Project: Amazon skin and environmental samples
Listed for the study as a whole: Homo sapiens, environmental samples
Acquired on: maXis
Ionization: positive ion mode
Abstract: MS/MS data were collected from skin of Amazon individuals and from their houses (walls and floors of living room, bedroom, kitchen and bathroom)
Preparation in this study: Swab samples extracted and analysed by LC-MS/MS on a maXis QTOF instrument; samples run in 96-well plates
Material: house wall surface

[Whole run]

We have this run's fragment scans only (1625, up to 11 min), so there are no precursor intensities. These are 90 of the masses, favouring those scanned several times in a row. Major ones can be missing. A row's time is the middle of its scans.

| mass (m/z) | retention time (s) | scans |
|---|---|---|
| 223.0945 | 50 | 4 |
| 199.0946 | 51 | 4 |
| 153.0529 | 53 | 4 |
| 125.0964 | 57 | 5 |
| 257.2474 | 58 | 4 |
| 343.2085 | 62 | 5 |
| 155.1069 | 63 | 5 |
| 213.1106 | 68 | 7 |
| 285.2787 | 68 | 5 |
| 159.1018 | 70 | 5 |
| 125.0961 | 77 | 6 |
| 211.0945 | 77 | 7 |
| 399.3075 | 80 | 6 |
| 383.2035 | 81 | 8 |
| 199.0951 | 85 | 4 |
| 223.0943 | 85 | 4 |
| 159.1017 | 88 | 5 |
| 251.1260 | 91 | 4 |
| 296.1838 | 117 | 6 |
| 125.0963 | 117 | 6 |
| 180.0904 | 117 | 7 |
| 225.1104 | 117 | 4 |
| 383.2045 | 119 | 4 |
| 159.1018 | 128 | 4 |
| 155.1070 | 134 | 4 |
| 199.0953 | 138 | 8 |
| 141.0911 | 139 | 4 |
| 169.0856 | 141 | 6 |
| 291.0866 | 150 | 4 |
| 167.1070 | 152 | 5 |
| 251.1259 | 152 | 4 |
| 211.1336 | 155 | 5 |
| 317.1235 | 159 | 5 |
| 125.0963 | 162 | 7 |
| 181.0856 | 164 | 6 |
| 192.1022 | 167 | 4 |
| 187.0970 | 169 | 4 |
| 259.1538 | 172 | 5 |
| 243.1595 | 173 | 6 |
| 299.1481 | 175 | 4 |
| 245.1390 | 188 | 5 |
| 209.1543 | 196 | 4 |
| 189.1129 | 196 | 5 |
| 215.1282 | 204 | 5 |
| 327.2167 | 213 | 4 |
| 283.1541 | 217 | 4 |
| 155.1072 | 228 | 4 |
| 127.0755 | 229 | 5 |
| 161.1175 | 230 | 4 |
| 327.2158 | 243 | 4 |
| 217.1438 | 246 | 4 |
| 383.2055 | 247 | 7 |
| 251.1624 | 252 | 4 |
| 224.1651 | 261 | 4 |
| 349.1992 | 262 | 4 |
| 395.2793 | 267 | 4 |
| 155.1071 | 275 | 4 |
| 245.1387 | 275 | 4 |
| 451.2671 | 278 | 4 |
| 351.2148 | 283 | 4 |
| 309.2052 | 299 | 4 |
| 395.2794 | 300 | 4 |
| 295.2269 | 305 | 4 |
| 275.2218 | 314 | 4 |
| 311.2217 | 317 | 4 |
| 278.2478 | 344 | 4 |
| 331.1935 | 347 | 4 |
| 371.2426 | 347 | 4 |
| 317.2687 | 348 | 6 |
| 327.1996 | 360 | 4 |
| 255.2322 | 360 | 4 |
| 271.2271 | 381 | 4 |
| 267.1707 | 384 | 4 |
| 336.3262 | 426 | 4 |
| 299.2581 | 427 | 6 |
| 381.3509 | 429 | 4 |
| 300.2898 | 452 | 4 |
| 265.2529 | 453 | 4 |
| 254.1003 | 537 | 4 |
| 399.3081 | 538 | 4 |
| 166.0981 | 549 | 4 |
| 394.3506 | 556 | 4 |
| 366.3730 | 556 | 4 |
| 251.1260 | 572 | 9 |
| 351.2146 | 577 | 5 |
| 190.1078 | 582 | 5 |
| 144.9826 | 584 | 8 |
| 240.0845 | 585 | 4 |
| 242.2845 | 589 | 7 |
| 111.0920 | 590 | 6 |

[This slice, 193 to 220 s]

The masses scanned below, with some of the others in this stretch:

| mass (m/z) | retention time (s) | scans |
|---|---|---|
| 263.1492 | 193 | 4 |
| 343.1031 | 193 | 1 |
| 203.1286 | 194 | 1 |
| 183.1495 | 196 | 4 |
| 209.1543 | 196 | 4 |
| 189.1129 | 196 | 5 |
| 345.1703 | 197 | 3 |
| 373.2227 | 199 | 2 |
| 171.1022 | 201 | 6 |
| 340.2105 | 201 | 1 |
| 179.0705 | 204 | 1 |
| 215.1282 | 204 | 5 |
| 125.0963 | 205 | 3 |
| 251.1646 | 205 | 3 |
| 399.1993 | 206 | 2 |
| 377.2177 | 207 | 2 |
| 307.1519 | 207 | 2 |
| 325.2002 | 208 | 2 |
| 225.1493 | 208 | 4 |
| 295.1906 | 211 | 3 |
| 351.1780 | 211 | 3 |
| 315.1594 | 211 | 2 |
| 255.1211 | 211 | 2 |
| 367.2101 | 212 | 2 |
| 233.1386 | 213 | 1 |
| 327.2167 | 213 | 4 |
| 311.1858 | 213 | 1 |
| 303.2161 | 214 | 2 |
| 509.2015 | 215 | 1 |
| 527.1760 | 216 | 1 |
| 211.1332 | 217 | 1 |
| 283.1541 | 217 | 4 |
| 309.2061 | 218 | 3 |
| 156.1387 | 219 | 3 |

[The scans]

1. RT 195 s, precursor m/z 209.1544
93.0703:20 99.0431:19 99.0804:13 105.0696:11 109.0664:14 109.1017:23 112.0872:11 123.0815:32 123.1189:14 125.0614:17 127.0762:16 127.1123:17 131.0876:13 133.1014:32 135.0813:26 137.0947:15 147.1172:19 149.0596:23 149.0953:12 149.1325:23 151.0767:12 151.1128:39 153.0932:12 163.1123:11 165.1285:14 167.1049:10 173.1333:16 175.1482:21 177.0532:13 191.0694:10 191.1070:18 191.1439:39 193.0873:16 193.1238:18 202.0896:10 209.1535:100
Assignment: Ion formula C13H21O2+; adduct and structure open.
Peak assignments:
209.1535 C13H21O2+ (precursor)
191.1439 C13H19O+ loss of H2O
173.1333 C13H17+ loss of 2 H2O
165.1285 C11H17O+ loss of C2H4O
163.1123 C11H15O+ loss of C2H6O
151.1128 C10H15O+ loss of C3H6O
149.1325 C11H17+ loss of C2H4O2
149.0953 C10H13O+ loss of C3H8O
147.1172 C11H15+ loss of C2H6O2
135.0813 C9H11O+ loss of C4H10O
133.1014 C10H13+ loss of C3H8O2
127.1123 C8H15O+ loss of C5H6O
127.0762 C7H11O2+ loss of C6H10
109.1017 C8H13+ loss of C5H8O2
105.0696 C8H9+ loss of C5H12O2
99.0804 C6H11O+ loss of C7H10O
99.0431 C5H7O2+ loss of C8H14
93.0703 C7H9+ loss of C6H12O2

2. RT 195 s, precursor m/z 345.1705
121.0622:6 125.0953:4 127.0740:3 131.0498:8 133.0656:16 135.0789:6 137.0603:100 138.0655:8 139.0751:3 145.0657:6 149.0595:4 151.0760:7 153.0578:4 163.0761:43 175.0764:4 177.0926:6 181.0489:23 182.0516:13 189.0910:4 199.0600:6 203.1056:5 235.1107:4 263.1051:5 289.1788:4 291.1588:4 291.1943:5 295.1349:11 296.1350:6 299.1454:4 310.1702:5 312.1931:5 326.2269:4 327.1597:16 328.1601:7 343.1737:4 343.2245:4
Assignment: Ion formula C20H25O5+; adduct and structure open.
Peak assignments:
327.1597 C20H23O4+ loss of H2O
263.1051 C18H15O2+
235.1107 C17H15O+
203.1056 C13H15O2+ loss of C7H10O3
199.0600 C9H11O5+ loss of C11H14
181.0489 C9H9O4+ loss of C11H16O
175.0764 C11H11O2+ loss of C9H14O3
163.0761 C10H11O2+ loss of C10H14O3
151.0760 C9H11O2+ loss of C11H14O3
145.0657 C10H9O+
137.0603 C8H9O2+
133.0656 C9H9O+
131.0498 C9H7O+

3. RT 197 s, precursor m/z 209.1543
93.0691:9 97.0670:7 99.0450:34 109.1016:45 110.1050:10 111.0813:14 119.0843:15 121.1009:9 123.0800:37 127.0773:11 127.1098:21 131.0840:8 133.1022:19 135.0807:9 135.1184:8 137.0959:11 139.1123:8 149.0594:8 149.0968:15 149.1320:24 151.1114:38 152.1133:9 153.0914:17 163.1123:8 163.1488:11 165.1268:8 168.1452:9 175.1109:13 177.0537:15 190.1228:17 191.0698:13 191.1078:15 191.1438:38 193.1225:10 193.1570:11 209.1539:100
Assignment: Ion formula C13H21O2+; adduct and structure open.
Peak assignments:
209.1539 C13H21O2+ (precursor)
193.1225 C12H17O2+ loss of CH4
191.1438 C13H19O+ loss of H2O
175.1109 C12H15O+
165.1268 C11H17O+ loss of C2H4O
163.1488 C12H19+ loss of CH2O2
163.1123 C11H15O+ loss of C2H6O
153.0914 C9H13O2+ loss of C4H8
151.1114 C10H15O+ loss of C3H6O
149.1320 C11H17+ loss of C2H4O2
149.0968 C10H13O+ loss of C3H8O
139.1123 C9H15O+ loss of C4H6O
137.0959 C9H13O+ loss of C4H8O
135.0807 C9H11O+ loss of C4H10O
133.1022 C10H13+ loss of C3H8O2
123.0800 C8H11O+ loss of C5H10O
121.1009 C9H13+ loss of C4H8O2
111.0813 C7H11O+ loss of C6H10O
109.1016 C8H13+ loss of C5H8O2
99.0450 C5H7O2+ loss of C8H14
93.0691 C7H9+ loss of C6H12O2

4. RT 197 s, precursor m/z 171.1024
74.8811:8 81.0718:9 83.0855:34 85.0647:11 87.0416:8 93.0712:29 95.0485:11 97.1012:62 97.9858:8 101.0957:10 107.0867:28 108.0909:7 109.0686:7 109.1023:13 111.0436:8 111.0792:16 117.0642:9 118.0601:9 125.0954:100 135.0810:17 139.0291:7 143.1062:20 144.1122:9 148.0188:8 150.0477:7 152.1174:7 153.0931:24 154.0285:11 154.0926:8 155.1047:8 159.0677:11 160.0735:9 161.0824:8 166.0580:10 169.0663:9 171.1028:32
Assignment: Ion formula C9H15O3+; adduct and structure open.
Peak assignments:
171.1028 C9H15O3+ (precursor)
143.1062 C8H15O2+ loss of CO
135.0810 C9H11O+ loss of 2 H2O
125.0954 C8H13O+ loss of CH2O2
111.0436 C6H7O2+ loss of C3H8O
101.0957 C6H13O+ loss of C3H2O2
97.1012 C7H13+ loss of C2H2O3
95.0485 C6H7O+ loss of C3H8O2
85.0647 C5H9O+ loss of C4H6O2
83.0855 C6H11+ loss of C3H4O3

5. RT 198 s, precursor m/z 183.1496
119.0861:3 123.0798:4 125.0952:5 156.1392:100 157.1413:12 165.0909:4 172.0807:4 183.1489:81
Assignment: Likely formula C10H18N2O ([M+H]+, ion C10H19N2O+).
Peak assignments:
183.1489 C10H19N2O+ (precursor)
156.1392 C9H18NO+ loss of HCN
125.0952 C8H13O+ loss of C2H6N2
123.0798 C8H11O+ loss of C2H8N2

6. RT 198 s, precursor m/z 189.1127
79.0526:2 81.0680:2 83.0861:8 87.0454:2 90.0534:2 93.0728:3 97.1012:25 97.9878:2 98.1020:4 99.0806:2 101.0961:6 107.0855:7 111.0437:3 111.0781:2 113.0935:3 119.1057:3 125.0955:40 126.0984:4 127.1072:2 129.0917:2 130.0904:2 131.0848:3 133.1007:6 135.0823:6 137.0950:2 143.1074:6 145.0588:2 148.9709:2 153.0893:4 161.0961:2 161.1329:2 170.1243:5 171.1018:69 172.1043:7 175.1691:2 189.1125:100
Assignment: C9H16O4, [M+H]+: Azelaic acid or an isomer (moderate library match). OC(=O)CCCCCCCC(=O)O.
Peak assignments:
189.1125 C9H17O4+ (precursor)
171.1018 C9H15O3+ loss of H2O
143.1074 C8H15O2+ loss of CH2O2
125.0955 C8H13O+ loss of CH2O2 + H2O
119.1057 C6H15O2+ loss of C3H2O2
107.0855 C8H11+
101.0961 C6H13O+ loss of C3H4O3
97.1012 C7H13+ loss of C2H4O4
83.0861 C6H11+ loss of C3H6O4

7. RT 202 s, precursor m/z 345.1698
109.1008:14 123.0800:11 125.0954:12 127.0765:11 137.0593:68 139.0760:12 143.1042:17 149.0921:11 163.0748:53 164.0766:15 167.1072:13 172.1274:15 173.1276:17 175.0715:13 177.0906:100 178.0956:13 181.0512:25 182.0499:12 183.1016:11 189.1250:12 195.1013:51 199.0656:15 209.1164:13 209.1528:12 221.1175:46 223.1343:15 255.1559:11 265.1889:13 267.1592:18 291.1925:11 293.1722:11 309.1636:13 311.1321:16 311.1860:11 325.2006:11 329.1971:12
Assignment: Ion formula C20H25O5+; adduct and structure open.
Peak assignments:
223.1343 C13H19O3+ loss of C7H6O2
221.1175 C13H17O3+ loss of C7H8O2
209.1528 C13H21O2+ loss of C7H4O3
209.1164 C12H17O3+ loss of C8H8O2
195.1013 C11H15O3+ loss of C9H10O2
183.1016 C10H15O3+ loss of C10H10O2
177.0906 C11H13O2+ loss of C9H12O3
167.1072 C10H15O2+ loss of C10H10O3
163.0748 C10H11O2+ loss of C10H14O3
139.0760 C8H11O2+
137.0593 C8H9O2+
125.0954 C8H13O+
123.0800 C8H11O+
109.1008 C8H13+

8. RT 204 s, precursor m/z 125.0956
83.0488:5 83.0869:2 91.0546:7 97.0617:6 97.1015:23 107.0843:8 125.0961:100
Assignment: Ion formula C8H13O+; adduct and structure open. Possibly formed in the source.
Peak assignments:
125.0961 C8H13O+ (precursor)
97.1015 C7H13+ loss of CO
91.0546 C7H7+
83.0488 C5H7O+ loss of C3H6

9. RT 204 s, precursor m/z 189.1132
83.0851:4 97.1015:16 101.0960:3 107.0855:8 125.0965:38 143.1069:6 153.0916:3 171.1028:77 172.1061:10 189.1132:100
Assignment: [M+H]+, C9H16O4, O=C(O)CCCCCCCC(=O)O, Azelaic acid [level 2] Shorthand FA 9:1;O2. No standard was run, so an isomer is possible.
Peak assignments:
189.1132 C9H17O4+ (precursor)
153.0916 C9H13O2+ loss of 2 H2O
143.1069 C8H15O2+ loss of CH2O2
125.0965 C8H13O+ loss of CH2O2 + H2O
107.0855 C8H11+
101.0960 C6H13O+ loss of C3H4O3
97.1015 C7H13+ loss of C2H4O4
83.0851 C6H11+ loss of C3H6O4

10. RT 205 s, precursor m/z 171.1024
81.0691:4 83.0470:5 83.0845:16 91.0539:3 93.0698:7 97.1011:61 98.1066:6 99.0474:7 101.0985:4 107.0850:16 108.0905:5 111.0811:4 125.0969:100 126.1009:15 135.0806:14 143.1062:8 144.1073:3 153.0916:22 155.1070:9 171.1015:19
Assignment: Ion formula C9H15O3+; adduct and structure open.
Peak assignments:
171.1015 C9H15O3+ (precursor)
153.0916 C9H13O2+ loss of H2O
143.1062 C8H15O2+ loss of CO
135.0806 C9H11O+ loss of 2 H2O
125.0969 C8H13O+ loss of CH2O2
107.0850 C8H11+ loss of CH2O2 + H2O
97.1011 C7H13+ loss of C2H2O3
93.0698 C7H9+ loss of C2H6O3
83.0845 C6H11+ loss of C3H4O3

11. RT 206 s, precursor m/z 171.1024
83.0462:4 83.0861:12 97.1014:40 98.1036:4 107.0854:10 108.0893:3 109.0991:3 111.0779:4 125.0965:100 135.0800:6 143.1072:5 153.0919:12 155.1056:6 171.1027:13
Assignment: Ion formula C9H15O3+; adduct and structure open.
Peak assignments:
171.1027 C9H15O3+ (precursor)
153.0919 C9H13O2+ loss of H2O
143.1072 C8H15O2+ loss of CO
135.0800 C9H11O+ loss of 2 H2O
125.0965 C8H13O+ loss of CH2O2
107.0854 C8H11+ loss of CH2O2 + H2O
97.1014 C7H13+ loss of C2H2O3
83.0861 C6H11+ loss of C3H4O3

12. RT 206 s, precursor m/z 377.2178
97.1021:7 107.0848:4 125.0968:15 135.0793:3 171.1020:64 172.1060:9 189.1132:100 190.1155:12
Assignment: Ion formula C18H33O8+; adduct and structure open.
Peak assignments:
189.1132 C9H17O4+ loss of C9H16O4
171.1020 C9H15O3+
125.0968 C8H13O+
107.0848 C8H11+
97.1021 C7H13+

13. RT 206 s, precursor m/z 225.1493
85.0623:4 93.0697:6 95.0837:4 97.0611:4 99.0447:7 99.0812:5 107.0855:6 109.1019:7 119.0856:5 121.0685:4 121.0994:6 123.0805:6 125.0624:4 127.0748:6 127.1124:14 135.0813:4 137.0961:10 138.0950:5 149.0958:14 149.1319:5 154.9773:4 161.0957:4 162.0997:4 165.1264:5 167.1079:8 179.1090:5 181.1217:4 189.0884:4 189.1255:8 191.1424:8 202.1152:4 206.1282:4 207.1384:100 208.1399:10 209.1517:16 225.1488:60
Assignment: Ion formula C13H21O3+; adduct and structure open.
Peak assignments:
225.1488 C13H21O3+ (precursor)
207.1384 C13H19O2+ loss of H2O
181.1217 C11H17O2+ loss of C2H4O
165.1264 C11H17O+ loss of C2H4O2
149.1319 C11H17+ loss of C2H4O3
149.0958 C10H13O+ loss of C3H8O2
137.0961 C9H13O+ loss of C4H8O2
135.0813 C9H11O+ loss of C4H10O2
127.1124 C8H15O+ loss of C5H6O2
127.0748 C7H11O2+ loss of C6H10O
123.0805 C8H11O+ loss of C5H10O2
119.0856 C9H11+ loss of C4H10O3
109.1019 C8H13+ loss of C5H8O3
107.0855 C8H11+ loss of C5H10O3
99.0812 C6H11O+ loss of C7H10O2
99.0447 C5H7O2+ loss of C8H14O
93.0697 C7H9+ loss of C6H12O3

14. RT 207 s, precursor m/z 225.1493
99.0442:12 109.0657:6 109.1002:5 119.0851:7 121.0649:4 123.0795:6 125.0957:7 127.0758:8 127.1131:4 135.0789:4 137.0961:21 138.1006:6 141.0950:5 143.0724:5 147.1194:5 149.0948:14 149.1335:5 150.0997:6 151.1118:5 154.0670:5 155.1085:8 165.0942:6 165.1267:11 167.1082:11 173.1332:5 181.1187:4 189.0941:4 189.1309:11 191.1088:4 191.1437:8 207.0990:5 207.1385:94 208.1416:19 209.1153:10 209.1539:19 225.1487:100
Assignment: Likely formula C13H20O3 ([M+H]+, ion C13H21O3+).
Peak assignments:
225.1487 C13H21O3+ (precursor)
207.1385 C13H19O2+ loss of H2O
165.1267 C11H17O+ loss of C2H4O2
151.1118 C10H15O+ loss of C3H6O2
149.1335 C11H17+ loss of C2H4O3
137.0961 C9H13O+ loss of C4H8O2
127.0758 C7H11O2+ loss of C6H10O
125.0957 C8H13O+ loss of C5H8O2
123.0795 C8H11O+ loss of C5H10O2
119.0851 C9H11+ loss of C4H10O3
109.1002 C8H13+ loss of C5H8O3
109.0657 C7H9O+ loss of C6H12O2
99.0442 C5H7O2+ loss of C8H14O

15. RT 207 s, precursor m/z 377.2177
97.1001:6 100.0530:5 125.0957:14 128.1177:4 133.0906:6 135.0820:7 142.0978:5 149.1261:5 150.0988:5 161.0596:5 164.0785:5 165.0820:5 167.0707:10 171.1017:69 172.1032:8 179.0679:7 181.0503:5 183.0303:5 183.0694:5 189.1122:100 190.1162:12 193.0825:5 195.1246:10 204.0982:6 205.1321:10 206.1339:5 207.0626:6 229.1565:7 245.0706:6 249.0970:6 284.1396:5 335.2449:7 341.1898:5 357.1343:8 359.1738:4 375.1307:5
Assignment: Ion formula C18H33O8+; adduct and structure open.
Peak assignments:
249.0970 C10H17O7+ loss of C8H16O
189.1122 C9H17O4+ loss of C9H16O4
181.0503 C9H9O4+
171.1017 C9H15O3+
167.0707 C9H11O3+
161.0596 C10H9O2+
125.0957 C8H13O+

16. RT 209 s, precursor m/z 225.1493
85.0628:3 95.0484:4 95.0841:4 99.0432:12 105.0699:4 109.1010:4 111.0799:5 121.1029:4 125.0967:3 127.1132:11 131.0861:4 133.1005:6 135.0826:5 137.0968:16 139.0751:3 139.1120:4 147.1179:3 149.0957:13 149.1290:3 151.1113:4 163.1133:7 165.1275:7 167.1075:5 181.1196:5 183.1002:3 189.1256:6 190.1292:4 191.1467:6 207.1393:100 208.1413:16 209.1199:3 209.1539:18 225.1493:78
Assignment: Ion formula C13H21O3+; adduct and structure open.
Peak assignments:
225.1493 C13H21O3+ (precursor)
207.1393 C13H19O2+ loss of H2O
167.1075 C10H15O2+ loss of C3H6O
165.1275 C11H17O+ loss of C2H4O2
151.1113 C10H15O+ loss of C3H6O2
149.0957 C10H13O+ loss of C3H8O2
137.0968 C9H13O+ loss of C4H8O2
133.1005 C10H13+ loss of C3H8O3
111.0799 C7H11O+ loss of C6H10O2
109.1010 C8H13+ loss of C5H8O3
99.0432 C5H7O2+ loss of C8H14O

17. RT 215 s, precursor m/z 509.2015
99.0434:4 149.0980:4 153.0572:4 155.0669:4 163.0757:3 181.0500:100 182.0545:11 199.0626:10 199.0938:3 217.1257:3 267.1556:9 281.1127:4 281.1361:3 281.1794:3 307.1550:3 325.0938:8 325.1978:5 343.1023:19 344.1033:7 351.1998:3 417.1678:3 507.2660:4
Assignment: Likely formula C25H32O11 ([M+H]+, ion C25H33O11+). Likely class: Tannins.
Peak assignments:
343.1023 C15H19O9+ loss of C10H14O2
325.0938 C15H17O8+ loss of C10H16O3
181.0500 C9H9O4+

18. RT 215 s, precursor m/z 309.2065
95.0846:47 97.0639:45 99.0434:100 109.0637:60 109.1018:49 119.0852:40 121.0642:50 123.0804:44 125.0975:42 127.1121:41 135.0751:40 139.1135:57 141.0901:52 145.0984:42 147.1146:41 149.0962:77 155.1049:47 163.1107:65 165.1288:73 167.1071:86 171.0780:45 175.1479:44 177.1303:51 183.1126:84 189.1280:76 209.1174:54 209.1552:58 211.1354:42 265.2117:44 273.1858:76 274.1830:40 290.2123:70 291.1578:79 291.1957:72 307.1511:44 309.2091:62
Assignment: Ion formula C18H29O4+; adduct and structure open.
Peak assignments:
309.2091 C18H29O4+ (precursor)
291.1957 C18H27O3+ loss of H2O
273.1858 C18H25O2+ loss of 2 H2O
209.1174 C12H17O3+ loss of C6H12O
189.1280 C13H17O+ loss of C5H12O3
175.1479 C13H19+ loss of C5H10O4
167.1071 C10H15O2+ loss of C8H14O2
163.1107 C11H15O+ loss of C7H14O3
149.0962 C10H13O+ loss of C8H16O3
141.0901 C8H13O2+ loss of C10H16O2
127.1121 C8H15O+ loss of C10H14O3
123.0804 C8H11O+ loss of C10H18O3
121.0642 C8H9O+ loss of C10H20O3
119.0852 C9H11+ loss of C9H18O4
109.1018 C8H13+
109.0637 C7H9O+
99.0434 C5H7O2+
97.0639 C6H9O+
95.0846 C7H11+

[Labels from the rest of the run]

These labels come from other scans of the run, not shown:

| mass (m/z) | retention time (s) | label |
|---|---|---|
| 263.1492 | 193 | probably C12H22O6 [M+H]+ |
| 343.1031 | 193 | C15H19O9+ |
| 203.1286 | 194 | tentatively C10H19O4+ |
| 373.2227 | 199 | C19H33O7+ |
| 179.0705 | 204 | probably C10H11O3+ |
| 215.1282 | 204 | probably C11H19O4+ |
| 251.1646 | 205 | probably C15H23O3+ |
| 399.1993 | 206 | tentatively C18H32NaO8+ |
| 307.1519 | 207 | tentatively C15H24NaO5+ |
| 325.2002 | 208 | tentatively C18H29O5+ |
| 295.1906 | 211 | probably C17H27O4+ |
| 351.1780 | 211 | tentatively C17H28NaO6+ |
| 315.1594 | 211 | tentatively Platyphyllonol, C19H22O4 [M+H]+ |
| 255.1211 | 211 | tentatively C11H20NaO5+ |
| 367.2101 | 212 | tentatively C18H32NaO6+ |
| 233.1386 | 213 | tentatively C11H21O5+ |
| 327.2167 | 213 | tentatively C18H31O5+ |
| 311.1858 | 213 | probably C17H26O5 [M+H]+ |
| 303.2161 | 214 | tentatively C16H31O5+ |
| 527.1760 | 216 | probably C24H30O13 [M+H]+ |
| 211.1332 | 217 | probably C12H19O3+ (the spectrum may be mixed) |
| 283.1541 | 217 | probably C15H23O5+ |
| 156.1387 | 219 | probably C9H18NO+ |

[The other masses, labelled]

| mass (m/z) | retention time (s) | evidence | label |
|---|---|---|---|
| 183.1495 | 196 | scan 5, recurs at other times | probably C10H18N2O [M+H]+ (perhaps background, or a peak's tail) |
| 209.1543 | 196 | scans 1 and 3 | C13H21O2+ |
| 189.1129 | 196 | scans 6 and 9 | putatively Azelaic acid, C9H16O4 [M+H]+ |
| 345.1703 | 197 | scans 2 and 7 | C20H25O5+ |
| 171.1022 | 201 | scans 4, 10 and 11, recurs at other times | C9H15O3+ (perhaps background, or a peak's tail) |
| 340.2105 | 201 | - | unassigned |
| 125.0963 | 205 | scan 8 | C8H13O+ |
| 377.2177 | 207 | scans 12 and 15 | C18H33O8+ |
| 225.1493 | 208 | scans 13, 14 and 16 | probably C13H20O3 [M+H]+ |
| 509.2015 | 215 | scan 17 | probably C25H32O11 [M+H]+ |
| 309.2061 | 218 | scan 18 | C18H29O4+ |